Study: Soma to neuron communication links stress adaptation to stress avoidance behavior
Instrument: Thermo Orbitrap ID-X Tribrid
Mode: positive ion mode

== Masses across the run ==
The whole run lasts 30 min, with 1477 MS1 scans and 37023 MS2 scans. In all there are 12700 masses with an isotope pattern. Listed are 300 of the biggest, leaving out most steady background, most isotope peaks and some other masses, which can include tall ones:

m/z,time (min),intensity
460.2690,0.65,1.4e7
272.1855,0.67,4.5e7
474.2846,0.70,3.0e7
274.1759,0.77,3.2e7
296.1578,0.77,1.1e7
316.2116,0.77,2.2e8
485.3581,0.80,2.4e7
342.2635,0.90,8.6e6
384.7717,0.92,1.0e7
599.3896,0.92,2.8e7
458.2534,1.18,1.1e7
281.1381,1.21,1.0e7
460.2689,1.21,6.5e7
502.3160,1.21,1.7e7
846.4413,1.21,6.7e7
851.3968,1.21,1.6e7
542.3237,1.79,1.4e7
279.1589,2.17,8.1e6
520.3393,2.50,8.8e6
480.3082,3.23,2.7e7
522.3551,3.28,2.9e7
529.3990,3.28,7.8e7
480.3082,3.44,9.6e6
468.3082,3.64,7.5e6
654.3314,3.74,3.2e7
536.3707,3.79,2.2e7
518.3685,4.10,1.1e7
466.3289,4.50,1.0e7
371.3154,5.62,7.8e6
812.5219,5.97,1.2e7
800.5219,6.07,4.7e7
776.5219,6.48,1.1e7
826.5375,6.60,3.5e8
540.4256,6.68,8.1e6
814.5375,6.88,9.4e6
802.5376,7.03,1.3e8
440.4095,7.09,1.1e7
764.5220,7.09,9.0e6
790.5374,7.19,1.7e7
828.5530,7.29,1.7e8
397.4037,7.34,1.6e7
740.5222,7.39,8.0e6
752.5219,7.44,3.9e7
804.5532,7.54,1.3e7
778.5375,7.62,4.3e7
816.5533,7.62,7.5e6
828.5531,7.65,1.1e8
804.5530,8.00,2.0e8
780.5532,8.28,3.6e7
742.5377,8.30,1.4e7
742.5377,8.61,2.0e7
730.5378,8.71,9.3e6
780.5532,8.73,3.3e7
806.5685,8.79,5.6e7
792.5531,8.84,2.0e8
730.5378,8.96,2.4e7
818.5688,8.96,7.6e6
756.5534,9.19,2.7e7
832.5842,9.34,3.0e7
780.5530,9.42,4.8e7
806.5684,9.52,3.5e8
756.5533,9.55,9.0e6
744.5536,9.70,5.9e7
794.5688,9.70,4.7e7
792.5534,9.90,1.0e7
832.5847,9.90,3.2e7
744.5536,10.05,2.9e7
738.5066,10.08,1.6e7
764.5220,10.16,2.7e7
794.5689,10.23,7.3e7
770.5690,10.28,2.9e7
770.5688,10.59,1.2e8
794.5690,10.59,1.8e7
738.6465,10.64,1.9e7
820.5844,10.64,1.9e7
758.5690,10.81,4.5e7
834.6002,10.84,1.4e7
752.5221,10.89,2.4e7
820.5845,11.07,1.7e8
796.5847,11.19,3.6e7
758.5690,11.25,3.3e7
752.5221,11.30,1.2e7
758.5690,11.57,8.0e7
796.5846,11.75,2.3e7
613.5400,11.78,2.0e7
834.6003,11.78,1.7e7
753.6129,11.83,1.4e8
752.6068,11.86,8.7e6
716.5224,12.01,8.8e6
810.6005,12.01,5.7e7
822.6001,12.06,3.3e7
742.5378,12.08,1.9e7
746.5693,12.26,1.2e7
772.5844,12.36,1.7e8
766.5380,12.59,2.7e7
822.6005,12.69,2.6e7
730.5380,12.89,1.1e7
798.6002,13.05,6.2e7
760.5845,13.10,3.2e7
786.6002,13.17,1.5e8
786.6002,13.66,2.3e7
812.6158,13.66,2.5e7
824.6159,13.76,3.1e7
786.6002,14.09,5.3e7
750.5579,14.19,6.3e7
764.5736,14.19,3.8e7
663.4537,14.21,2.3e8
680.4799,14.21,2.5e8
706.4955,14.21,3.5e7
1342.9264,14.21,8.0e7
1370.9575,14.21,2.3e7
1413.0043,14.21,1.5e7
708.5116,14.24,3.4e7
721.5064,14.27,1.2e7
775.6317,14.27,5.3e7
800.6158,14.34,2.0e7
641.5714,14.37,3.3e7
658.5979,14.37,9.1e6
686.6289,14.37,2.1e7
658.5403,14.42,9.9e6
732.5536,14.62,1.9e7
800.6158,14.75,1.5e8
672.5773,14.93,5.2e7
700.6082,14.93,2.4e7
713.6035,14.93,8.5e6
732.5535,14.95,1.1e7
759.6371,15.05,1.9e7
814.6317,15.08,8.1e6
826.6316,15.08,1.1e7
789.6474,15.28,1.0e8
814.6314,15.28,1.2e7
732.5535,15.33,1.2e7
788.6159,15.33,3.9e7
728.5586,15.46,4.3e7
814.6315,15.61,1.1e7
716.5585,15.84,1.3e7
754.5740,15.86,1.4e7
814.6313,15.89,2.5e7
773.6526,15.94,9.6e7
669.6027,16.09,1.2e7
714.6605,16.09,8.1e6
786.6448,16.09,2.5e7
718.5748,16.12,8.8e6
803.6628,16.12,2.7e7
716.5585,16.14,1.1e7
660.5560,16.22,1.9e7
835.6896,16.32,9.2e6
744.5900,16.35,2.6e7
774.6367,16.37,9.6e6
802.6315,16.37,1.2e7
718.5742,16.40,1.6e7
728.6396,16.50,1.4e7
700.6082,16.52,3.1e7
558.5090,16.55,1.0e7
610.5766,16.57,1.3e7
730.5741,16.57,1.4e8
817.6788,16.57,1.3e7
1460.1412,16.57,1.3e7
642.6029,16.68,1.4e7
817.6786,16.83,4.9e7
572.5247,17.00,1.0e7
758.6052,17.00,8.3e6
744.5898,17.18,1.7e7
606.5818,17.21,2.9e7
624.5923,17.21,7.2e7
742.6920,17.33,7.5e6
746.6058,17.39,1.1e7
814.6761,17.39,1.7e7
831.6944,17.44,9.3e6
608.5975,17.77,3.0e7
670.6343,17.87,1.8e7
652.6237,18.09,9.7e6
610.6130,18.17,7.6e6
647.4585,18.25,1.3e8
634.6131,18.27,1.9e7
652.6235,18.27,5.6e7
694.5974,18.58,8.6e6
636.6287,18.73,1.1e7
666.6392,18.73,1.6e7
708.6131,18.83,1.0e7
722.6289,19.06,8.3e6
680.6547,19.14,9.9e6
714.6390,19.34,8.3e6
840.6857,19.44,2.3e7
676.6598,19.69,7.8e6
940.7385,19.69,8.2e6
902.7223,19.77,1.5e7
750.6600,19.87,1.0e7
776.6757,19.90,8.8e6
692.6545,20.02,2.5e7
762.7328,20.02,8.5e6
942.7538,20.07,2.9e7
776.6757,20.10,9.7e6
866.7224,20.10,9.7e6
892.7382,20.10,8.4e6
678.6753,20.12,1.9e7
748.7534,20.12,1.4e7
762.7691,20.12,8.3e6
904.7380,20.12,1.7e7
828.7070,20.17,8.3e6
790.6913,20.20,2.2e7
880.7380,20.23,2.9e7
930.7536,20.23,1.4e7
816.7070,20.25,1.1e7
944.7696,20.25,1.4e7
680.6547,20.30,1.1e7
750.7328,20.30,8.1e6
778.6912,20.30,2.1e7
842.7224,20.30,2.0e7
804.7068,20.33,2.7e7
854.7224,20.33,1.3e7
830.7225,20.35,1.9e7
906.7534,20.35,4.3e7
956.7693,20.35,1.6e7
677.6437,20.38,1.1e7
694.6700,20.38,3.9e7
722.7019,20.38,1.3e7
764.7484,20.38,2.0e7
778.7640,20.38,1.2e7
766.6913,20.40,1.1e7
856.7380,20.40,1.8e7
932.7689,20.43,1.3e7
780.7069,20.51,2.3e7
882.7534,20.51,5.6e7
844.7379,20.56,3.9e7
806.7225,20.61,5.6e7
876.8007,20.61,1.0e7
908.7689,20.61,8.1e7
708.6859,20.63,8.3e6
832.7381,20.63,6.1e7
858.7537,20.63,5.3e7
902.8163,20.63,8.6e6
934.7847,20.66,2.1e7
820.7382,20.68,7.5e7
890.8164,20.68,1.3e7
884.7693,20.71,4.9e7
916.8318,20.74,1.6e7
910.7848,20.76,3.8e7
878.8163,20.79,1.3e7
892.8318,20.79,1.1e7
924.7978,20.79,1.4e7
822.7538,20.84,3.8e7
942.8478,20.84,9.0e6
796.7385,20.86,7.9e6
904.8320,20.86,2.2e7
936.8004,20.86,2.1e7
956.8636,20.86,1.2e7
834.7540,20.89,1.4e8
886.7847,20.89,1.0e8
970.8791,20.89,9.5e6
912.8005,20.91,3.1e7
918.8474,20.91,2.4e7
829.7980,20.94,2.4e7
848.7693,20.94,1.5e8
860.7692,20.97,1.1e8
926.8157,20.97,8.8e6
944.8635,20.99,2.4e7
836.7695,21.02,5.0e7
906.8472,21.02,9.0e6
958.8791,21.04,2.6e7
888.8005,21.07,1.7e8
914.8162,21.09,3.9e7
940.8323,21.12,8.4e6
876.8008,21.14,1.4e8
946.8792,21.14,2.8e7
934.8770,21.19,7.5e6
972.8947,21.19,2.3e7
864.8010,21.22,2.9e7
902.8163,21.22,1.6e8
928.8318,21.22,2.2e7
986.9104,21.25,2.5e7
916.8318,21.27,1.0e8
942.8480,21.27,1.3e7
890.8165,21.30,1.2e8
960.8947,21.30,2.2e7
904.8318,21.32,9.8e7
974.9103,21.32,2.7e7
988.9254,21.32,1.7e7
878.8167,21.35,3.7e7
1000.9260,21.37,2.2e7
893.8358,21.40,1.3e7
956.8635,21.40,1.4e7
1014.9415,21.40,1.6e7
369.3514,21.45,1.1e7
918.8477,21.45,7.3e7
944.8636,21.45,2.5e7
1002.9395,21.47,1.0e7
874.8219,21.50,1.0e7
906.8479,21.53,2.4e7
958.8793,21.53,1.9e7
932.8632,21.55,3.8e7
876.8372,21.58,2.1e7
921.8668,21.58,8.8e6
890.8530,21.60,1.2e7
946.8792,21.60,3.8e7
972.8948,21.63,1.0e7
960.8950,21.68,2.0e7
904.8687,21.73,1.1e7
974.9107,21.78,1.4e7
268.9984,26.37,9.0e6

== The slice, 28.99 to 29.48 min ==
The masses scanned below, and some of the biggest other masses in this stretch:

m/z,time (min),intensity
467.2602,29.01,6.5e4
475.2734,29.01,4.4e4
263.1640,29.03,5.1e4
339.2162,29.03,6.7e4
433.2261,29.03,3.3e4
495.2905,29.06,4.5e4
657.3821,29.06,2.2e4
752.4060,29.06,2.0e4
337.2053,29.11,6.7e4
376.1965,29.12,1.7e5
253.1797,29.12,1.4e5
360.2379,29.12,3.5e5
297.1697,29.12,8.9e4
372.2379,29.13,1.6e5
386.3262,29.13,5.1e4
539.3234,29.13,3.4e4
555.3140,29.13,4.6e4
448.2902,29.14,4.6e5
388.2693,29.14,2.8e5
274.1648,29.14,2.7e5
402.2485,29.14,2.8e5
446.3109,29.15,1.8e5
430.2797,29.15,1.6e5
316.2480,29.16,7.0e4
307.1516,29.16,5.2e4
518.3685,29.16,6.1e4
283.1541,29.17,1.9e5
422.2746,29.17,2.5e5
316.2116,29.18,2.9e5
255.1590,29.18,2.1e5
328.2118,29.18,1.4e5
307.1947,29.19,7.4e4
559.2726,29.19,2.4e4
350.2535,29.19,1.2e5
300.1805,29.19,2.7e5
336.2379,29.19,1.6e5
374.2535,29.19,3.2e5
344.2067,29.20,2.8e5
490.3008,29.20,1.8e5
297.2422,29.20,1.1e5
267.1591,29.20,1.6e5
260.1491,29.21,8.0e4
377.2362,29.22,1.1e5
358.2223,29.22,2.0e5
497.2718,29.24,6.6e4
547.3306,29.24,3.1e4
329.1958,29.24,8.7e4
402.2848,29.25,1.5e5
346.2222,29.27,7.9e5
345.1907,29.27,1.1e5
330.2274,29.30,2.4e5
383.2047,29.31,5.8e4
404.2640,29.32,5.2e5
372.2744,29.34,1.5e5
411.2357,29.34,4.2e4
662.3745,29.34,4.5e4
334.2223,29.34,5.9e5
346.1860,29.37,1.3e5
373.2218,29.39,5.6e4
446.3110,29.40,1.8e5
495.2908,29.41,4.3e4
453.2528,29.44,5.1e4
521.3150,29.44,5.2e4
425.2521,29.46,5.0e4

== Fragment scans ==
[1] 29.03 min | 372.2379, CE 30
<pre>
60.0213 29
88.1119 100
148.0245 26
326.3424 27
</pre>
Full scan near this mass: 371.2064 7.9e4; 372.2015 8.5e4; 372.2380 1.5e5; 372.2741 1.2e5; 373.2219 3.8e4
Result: Ion formula probably C19H34NO6+. A better scan would help confirm this. The spectrum may be mixed.
Annotated peaks: 88.1119 C5H14N+ | 148.0245 C4H6NO5+

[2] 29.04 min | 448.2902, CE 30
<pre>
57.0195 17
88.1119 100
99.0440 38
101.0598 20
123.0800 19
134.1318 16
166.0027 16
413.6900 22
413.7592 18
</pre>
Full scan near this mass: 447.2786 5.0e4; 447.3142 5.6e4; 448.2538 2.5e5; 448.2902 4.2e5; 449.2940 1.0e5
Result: Composition C22H42NO8+; not identified further. A better scan would help confirm this.
Annotated peaks: 99.0440 C5H7O2+ | 101.0598 C5H9O2+ | 123.0800 C8H11O+

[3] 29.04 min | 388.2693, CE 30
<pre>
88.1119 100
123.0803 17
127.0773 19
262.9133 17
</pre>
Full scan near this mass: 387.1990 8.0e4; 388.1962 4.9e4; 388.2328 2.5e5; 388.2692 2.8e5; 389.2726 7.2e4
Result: Ion formula probably C20H38NO6+. A better scan would help confirm this. The spectrum may be mixed.
Annotated peaks: 88.1119 C5H14N+ | 123.0803 C8H11O+

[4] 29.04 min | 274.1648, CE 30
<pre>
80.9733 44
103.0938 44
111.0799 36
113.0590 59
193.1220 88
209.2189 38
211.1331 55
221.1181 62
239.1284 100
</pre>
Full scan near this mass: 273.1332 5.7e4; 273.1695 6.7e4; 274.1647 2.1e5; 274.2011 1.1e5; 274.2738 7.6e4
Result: Ion C13H24NO5+, likely [M+NH4]+ of C13H20O5; structure open. The spectrum may be mixed.

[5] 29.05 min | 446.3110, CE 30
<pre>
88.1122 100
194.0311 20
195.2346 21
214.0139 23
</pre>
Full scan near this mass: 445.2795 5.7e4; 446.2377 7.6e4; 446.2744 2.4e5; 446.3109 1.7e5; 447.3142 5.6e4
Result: Ion formula probably C23H44NO7+. A better scan would help confirm this. The spectrum may be mixed.
Annotated peaks: 88.1122 C5H14N+

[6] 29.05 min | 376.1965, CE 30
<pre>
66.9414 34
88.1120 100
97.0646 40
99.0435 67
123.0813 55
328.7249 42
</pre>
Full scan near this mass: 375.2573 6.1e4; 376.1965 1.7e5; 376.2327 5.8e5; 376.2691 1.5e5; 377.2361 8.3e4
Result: Ion formula probably C17H30NO8+. The spectrum may be mixed.
Annotated peaks: 88.1120 C5H14N+ | 97.0646 C6H9O+ | 99.0435 C5H7O2+

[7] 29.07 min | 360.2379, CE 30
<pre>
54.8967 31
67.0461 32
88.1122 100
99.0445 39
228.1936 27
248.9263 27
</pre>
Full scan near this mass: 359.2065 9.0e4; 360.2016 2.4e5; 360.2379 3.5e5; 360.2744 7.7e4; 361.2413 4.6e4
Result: Ion formula probably C18H34NO6+. A better scan would help confirm this. The spectrum may be mixed.
Annotated peaks: 88.1122 C5H14N+ | 99.0445 C5H7O2+

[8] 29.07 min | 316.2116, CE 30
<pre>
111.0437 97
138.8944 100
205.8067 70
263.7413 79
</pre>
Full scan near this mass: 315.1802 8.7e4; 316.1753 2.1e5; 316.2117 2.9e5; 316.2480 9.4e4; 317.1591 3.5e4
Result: Composition C16H30NO5+; not identified further. A better scan would help confirm this. Much of the strong signal is not assigned to this ion. The spectrum may be mixed.

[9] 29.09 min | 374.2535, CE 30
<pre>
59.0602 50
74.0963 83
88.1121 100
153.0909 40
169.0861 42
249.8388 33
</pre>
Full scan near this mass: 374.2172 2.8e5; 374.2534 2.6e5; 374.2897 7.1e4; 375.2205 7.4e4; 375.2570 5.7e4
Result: Ion formula probably C19H36NO6+. A better scan would help confirm this. The spectrum may be mixed.
Annotated peaks: 74.0963 C4H12N+ | 88.1121 C5H14N+ | 153.0909 C9H13O2+ | 169.0861 C9H13O3+

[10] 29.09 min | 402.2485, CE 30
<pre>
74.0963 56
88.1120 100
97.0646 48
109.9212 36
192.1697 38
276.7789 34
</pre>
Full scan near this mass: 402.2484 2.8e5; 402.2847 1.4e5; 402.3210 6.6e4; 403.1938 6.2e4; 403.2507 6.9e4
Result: Ion formula probably C20H36NO7+. A better scan would help confirm this. The spectrum may be mixed.
Annotated peaks: 74.0963 C4H12N+ | 88.1120 C5H14N+ | 97.0646 C6H9O+

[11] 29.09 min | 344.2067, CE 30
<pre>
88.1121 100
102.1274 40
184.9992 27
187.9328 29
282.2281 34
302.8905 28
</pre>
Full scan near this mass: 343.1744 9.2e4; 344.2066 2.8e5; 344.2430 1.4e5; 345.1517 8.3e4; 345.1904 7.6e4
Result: Ion formula probably C17H30NO6+. A better scan would help confirm this.
Annotated peaks: 88.1121 C5H14N+ | 102.1274 C6H16N+

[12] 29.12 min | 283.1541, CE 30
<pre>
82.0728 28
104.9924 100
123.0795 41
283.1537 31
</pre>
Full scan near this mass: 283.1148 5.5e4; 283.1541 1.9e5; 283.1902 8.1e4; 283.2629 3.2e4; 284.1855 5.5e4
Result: Composition C15H23O5+; not identified further. Possibly formed in the source. Much of the strong signal is not assigned to this ion. The spectrum may be mixed.

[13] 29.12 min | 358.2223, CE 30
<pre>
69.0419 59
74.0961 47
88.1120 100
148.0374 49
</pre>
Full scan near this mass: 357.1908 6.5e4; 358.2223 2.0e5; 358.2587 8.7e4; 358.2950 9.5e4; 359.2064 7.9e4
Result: Ion formula probably C18H32NO6+. A better scan would help confirm this. The spectrum may be mixed.
Annotated peaks: 74.0961 C4H12N+ | 88.1120 C5H14N+

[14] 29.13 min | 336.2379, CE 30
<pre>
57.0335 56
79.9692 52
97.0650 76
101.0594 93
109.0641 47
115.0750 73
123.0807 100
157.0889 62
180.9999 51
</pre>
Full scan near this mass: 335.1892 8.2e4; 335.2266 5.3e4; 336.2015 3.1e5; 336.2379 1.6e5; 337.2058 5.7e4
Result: Composition C16H34NO6+; not identified further. A better scan would help confirm this. The spectrum may be mixed.
Annotated peaks: 57.0335 C3H5O+ | 97.0650 C6H9O+ | 101.0594 C5H9O2+ | 109.0641 C7H9O+ | 115.0750 C6H11O2+ | 123.0807 C8H11O+ | 157.0889 C11H11N+•

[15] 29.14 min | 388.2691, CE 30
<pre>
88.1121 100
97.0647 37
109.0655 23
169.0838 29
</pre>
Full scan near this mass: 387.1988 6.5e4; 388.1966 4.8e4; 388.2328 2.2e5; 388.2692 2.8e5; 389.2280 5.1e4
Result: Ion formula probably C20H38NO6+. A better scan would help confirm this. The spectrum may be mixed.
Annotated peaks: 88.1121 C5H14N+ | 97.0647 C6H9O+ | 109.0655 C7H9O+

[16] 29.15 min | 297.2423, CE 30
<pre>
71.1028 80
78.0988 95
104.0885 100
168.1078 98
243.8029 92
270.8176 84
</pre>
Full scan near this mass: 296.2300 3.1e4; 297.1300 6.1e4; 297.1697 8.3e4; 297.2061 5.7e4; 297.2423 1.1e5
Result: Composition C18H33O3+; not identified further. A better scan would help confirm this. Much of the strong signal is not assigned to this ion. The spectrum may be mixed.

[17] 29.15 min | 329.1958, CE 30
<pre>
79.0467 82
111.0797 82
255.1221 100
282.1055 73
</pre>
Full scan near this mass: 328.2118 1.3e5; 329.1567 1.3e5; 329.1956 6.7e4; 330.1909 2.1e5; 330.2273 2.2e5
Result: Ion formula probably C17H29O6+. Another ion of the same compound would help confirm this. The spectrum may be mixed.
Annotated peaks: 111.0797 C7H11O+ | 255.1221 C13H19O5+ (C4H10O lost)

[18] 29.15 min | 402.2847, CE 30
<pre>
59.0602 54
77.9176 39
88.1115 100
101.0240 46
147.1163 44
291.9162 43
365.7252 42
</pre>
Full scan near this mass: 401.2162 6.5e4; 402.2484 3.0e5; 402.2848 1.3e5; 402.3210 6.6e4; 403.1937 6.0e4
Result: Ion formula probably C21H40NO6+. The spectrum may be mixed.
Annotated peaks: 88.1115 C5H14N+ | 101.0240 C4H5O3+ | 147.1163 C11H15+

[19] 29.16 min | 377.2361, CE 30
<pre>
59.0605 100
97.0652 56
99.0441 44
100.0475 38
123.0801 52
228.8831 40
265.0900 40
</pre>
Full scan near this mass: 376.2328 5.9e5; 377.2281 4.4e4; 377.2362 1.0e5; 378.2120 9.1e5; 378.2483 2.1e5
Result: Ion formula probably C18H34NO7+. What was isolated is the M+1 isotope of that ion. The spectrum may be mixed.

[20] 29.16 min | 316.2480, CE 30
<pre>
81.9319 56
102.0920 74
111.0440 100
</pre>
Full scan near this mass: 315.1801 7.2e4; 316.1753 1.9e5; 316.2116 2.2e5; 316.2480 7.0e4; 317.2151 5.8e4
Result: Ion formula probably C17H34NO4+. The spectrum may be mixed.
Annotated peaks: 102.0920 C5H12NO+ | 111.0440 C6H7O2+

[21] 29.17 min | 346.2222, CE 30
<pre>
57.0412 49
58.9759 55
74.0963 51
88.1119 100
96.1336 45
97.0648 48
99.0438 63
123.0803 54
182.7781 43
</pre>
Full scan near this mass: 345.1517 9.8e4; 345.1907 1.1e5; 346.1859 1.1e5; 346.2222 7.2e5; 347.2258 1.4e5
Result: Ion formula probably C17H32NO6+.
Annotated peaks: 74.0963 C4H12N+ | 88.1119 C5H14N+ | 97.0648 C6H9O+ | 99.0438 C5H7O2+ | 123.0803 C8H11O+

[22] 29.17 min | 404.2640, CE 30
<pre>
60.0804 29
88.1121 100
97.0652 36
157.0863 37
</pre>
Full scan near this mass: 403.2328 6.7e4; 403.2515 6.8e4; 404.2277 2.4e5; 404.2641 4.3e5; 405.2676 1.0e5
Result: Ion formula probably C20H38NO7+.
Annotated peaks: 60.0804 C3H10N+ | 88.1121 C5H14N+ | 97.0652 C6H9O+ | 157.0863 C8H13O3+

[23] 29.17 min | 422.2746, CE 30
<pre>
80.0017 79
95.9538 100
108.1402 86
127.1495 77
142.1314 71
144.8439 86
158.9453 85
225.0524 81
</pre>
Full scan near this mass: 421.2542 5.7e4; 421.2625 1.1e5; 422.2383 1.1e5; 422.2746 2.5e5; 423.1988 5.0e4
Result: Ion formula probably C20H40NO8+. Another ion of the same compound would help confirm this. Much of the strong signal is not assigned to this ion.

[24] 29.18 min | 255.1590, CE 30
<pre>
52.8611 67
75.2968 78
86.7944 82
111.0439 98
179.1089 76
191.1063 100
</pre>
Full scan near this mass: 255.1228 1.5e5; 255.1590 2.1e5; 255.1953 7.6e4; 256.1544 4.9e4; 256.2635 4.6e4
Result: Ion formula probably C14H23O4+. Much of the strong signal is not assigned to this ion. The spectrum may be mixed.

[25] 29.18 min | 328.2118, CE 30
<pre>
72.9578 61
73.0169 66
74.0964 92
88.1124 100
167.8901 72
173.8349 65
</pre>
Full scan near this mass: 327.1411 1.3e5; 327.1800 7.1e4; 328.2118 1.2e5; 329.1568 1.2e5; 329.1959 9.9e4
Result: Ion formula probably C17H30NO5+. A better scan would help confirm this. The spectrum may be mixed.

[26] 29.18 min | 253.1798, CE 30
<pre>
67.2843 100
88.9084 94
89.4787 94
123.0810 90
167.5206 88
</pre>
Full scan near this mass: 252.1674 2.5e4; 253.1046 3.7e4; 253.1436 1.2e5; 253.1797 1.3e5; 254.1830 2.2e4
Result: Composition C15H25O3+; not identified further. A better scan would help confirm this. Much of the strong signal is not assigned to this ion. The spectrum may be mixed.

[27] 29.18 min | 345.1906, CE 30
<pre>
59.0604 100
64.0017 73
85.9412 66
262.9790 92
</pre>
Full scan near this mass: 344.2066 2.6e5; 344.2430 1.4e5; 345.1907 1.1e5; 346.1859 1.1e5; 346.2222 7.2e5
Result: Ion formula probably C17H29O7+. Another ion of the same compound would help confirm this. Much of the strong signal is not assigned to this ion. The spectrum may be mixed.

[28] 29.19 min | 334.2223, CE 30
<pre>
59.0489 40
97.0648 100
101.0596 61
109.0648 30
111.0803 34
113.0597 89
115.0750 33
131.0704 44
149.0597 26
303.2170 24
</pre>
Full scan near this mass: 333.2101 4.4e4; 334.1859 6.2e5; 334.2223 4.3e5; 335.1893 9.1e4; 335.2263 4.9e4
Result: Ion C16H32NO6+, likely [M+NH4]+ of C16H28O6; structure open. The spectrum may be mixed.
Annotated peaks: 59.0489 C3H7O+ | 97.0648 C6H9O+ | 101.0596 C5H9O2+ | 109.0648 C7H9O+ | 111.0803 C7H11O+ | 113.0597 C6H9O2+ | 115.0750 C6H11O2+ | 131.0704 C6H11O3+ | 149.0597 C9H9O2+

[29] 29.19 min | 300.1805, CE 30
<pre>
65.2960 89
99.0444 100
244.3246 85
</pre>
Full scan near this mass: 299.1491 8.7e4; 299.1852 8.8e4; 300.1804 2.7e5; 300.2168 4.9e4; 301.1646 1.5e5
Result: Composition C15H26NO5+; not identified further. Another ion of the same compound would help confirm this. Much of the strong signal is not assigned to this ion.

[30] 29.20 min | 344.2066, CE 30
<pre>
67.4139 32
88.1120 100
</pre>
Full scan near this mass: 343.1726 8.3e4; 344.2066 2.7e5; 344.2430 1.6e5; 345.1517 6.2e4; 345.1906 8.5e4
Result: Ion formula probably C17H30NO6+. A better scan would help confirm this. The spectrum may be mixed.
Annotated peaks: 88.1120 C5H14N+

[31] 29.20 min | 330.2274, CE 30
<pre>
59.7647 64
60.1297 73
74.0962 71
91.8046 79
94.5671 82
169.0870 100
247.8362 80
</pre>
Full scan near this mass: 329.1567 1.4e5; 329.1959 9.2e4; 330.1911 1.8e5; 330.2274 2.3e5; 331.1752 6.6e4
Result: Composition C17H32NO5+; not identified further. A better scan would help confirm this. Much of the strong signal is not assigned to this ion. The spectrum may be mixed.

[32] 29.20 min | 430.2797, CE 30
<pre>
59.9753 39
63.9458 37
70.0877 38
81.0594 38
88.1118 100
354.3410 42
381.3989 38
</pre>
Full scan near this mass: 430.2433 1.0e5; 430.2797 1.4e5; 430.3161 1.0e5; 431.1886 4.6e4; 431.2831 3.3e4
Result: Ion formula probably C22H40NO7+. A better scan would help confirm this. Much of the strong signal is not assigned to this ion. The spectrum may be mixed.

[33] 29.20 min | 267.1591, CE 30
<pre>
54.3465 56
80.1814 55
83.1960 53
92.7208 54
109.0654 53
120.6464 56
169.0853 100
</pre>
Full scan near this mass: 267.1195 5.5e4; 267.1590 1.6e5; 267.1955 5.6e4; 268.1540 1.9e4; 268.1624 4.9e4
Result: Composition C15H23O4+; not identified further. A better scan would help confirm this. Much of the strong signal is not assigned to this ion.

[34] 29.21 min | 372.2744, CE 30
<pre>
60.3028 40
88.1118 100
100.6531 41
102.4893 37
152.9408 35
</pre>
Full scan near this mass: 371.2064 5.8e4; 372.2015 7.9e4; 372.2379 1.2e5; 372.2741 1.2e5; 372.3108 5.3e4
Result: Composition C20H38NO5+; not identified further. A better scan would help confirm this. Much of the strong signal is not assigned to this ion. The spectrum may be mixed.

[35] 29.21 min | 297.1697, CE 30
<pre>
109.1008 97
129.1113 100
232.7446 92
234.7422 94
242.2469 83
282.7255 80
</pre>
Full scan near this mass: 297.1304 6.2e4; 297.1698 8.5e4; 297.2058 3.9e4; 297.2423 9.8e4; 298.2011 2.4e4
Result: Ion formula probably C16H25O5+. A better scan would help confirm this. Much of the strong signal is not assigned to this ion. The spectrum may be mixed.

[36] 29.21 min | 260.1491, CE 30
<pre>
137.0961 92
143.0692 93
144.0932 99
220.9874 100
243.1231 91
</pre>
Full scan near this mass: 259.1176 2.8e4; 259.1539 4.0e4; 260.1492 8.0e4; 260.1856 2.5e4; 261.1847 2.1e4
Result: Ion formula probably C12H22NO5+.
Annotated peaks: 137.0961 C9H13O+ (C3H9NO4 lost) | 143.0692 C7H11O3+ (C5H11NO2 lost) | 144.0932 C11H12+• | 243.1231 C12H19O5+ (NH3 lost)

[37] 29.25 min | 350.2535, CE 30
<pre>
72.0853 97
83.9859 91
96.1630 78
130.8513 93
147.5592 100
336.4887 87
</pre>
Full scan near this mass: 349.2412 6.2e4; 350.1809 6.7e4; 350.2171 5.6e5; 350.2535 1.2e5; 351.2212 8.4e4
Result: Ion formula probably C17H36NO6+. A better scan would help confirm this. Much of the strong signal is not assigned to this ion. The spectrum may be mixed.

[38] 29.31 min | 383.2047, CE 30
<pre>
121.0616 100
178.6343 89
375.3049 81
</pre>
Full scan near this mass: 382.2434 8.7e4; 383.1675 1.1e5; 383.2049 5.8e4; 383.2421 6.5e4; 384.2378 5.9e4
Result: Ion formula probably C18H32NaO7+. Another ion of the same compound would help confirm this. The spectrum may be mixed.

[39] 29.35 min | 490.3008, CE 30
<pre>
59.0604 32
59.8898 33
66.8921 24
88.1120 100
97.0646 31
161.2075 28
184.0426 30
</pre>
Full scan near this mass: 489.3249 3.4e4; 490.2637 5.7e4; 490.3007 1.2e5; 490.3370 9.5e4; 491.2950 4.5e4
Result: Small ions: 97.0646 C6H9O+, 88.1120 C5H14N+, 59.0604 C2H7N2+. No confident formula. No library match. The spectrum may be mixed.

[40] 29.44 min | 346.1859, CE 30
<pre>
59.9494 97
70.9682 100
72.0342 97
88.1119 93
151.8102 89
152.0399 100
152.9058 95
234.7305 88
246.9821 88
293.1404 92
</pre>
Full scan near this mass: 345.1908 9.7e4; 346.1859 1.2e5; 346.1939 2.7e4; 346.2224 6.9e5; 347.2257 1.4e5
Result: Ion formula probably C16H28NO7+. A better scan would help confirm this. Much of the strong signal is not assigned to this ion. The spectrum may be mixed.

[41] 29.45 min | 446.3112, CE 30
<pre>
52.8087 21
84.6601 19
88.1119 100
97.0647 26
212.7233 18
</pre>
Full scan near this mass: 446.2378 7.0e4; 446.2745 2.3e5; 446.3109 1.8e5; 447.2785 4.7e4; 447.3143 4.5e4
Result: Ion formula probably C23H44NO7+. A better scan would help confirm this. The spectrum may be mixed.
Annotated peaks: 88.1119 C5H14N+ | 97.0647 C6H9O+

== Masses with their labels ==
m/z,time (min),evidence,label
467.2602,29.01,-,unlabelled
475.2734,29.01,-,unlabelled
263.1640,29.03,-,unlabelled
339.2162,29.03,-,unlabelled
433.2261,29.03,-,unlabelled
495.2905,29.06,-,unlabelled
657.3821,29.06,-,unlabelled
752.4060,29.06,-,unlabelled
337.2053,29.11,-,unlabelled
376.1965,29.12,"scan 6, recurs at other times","tentatively C17H30NO8+ (the spectrum may be mixed) (perhaps background, or a peak's tail)"
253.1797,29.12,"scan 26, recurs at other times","probably C15H25O3+ (the spectrum may be mixed) (perhaps background, or a peak's tail)"
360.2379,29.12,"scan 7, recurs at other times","tentatively C18H34NO6+ (the spectrum may be mixed) (perhaps background, or a peak's tail)"
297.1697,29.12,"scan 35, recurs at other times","tentatively C16H25O5+ (the spectrum may be mixed) (perhaps background, or a peak's tail)"
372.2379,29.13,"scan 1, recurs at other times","tentatively C19H34NO6+ (the spectrum may be mixed) (perhaps background, or a peak's tail)"
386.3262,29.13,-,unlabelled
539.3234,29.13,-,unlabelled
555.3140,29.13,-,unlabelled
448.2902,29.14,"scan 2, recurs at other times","probably C22H42NO8+ (perhaps background, or a peak's tail)"
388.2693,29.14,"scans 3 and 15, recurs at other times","tentatively C20H38NO6+ (the spectrum may be mixed) (perhaps background, or a peak's tail)"
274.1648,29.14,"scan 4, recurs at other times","probably C13H20O5 [M+NH4]+ (the spectrum may be mixed) (perhaps background, or a peak's tail)"
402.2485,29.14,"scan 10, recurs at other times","tentatively C20H36NO7+ (the spectrum may be mixed) (perhaps background, or a peak's tail)"
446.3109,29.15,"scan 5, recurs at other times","tentatively C23H44NO7+ (the spectrum may be mixed) (perhaps background, or a peak's tail)"
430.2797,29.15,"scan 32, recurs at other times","tentatively C22H40NO7+ (the spectrum may be mixed) (perhaps background, or a peak's tail)"
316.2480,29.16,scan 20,tentatively C17H34NO4+ (the spectrum may be mixed)
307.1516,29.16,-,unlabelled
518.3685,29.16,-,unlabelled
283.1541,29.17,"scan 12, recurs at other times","probably C15H23O5+ (the spectrum may be mixed) (perhaps background, or a peak's tail)"
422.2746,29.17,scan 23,tentatively C20H40NO8+ (the spectrum may be mixed)
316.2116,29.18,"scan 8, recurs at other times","probably C16H30NO5+ (the spectrum may be mixed) (perhaps background, or a peak's tail)"
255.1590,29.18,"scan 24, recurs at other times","tentatively C14H23O4+ (the spectrum may be mixed) (perhaps background, or a peak's tail)"
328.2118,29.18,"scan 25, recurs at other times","tentatively C17H30NO5+ (the spectrum may be mixed) (perhaps background, or a peak's tail)"
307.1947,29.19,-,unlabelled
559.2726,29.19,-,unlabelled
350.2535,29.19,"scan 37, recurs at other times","tentatively C17H36NO6+ (the spectrum may be mixed) (perhaps background, or a peak's tail)"
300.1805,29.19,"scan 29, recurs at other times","probably C15H26NO5+ (the spectrum may be mixed) (perhaps background, or a peak's tail)"
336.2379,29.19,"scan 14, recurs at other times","probably C16H34NO6+ (the spectrum may be mixed) (perhaps background, or a peak's tail)"
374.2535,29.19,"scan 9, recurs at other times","tentatively C19H36NO6+ (the spectrum may be mixed) (perhaps background, or a peak's tail)"
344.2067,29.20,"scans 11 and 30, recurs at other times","tentatively C17H30NO6+ (perhaps background, or a peak's tail)"
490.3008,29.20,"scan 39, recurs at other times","unlabelled (perhaps background, or a peak's tail)"
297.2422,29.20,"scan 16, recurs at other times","probably C18H33O3+ (the spectrum may be mixed) (perhaps background, or a peak's tail)"
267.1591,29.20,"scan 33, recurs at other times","probably C15H23O4+ (the spectrum may be mixed) (perhaps background, or a peak's tail)"
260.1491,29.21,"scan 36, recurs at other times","tentatively C12H22NO5+ (perhaps background, or a peak's tail)"
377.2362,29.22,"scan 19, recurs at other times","perhaps an isotope peak of C18H34NO7+ (perhaps background, or a peak's tail)"
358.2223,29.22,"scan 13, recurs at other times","tentatively C18H32NO6+ (the spectrum may be mixed) (perhaps background, or a peak's tail)"
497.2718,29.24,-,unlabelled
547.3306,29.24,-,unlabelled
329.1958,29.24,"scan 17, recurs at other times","tentatively C17H29O6+ (the spectrum may be mixed) (perhaps background, or a peak's tail)"
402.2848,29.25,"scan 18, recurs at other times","tentatively C21H40NO6+ (the spectrum may be mixed) (perhaps background, or a peak's tail)"
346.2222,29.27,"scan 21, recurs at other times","tentatively C17H32NO6+ (perhaps background, or a peak's tail)"
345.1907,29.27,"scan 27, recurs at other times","tentatively C17H29O7+ (the spectrum may be mixed) (perhaps background, or a peak's tail)"
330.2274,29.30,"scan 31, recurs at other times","probably C17H32NO5+ (the spectrum may be mixed) (perhaps background, or a peak's tail)"
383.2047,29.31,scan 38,tentatively C18H32NaO7+ (the spectrum may be mixed)
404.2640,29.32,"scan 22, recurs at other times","tentatively C20H38NO7+ (perhaps background, or a peak's tail)"
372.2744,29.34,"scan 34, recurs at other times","probably C20H38NO5+ (the spectrum may be mixed) (perhaps background, or a peak's tail)"
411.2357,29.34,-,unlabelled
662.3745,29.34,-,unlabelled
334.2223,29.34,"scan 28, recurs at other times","probably C16H28O6 [M+NH4]+ (the spectrum may be mixed) (perhaps background, or a peak's tail)"
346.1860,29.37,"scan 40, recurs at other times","tentatively C16H28NO7+ (the spectrum may be mixed) (perhaps background, or a peak's tail)"
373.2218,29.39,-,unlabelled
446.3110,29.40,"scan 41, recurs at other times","tentatively C23H44NO7+ (the spectrum may be mixed) (perhaps background, or a peak's tail)"
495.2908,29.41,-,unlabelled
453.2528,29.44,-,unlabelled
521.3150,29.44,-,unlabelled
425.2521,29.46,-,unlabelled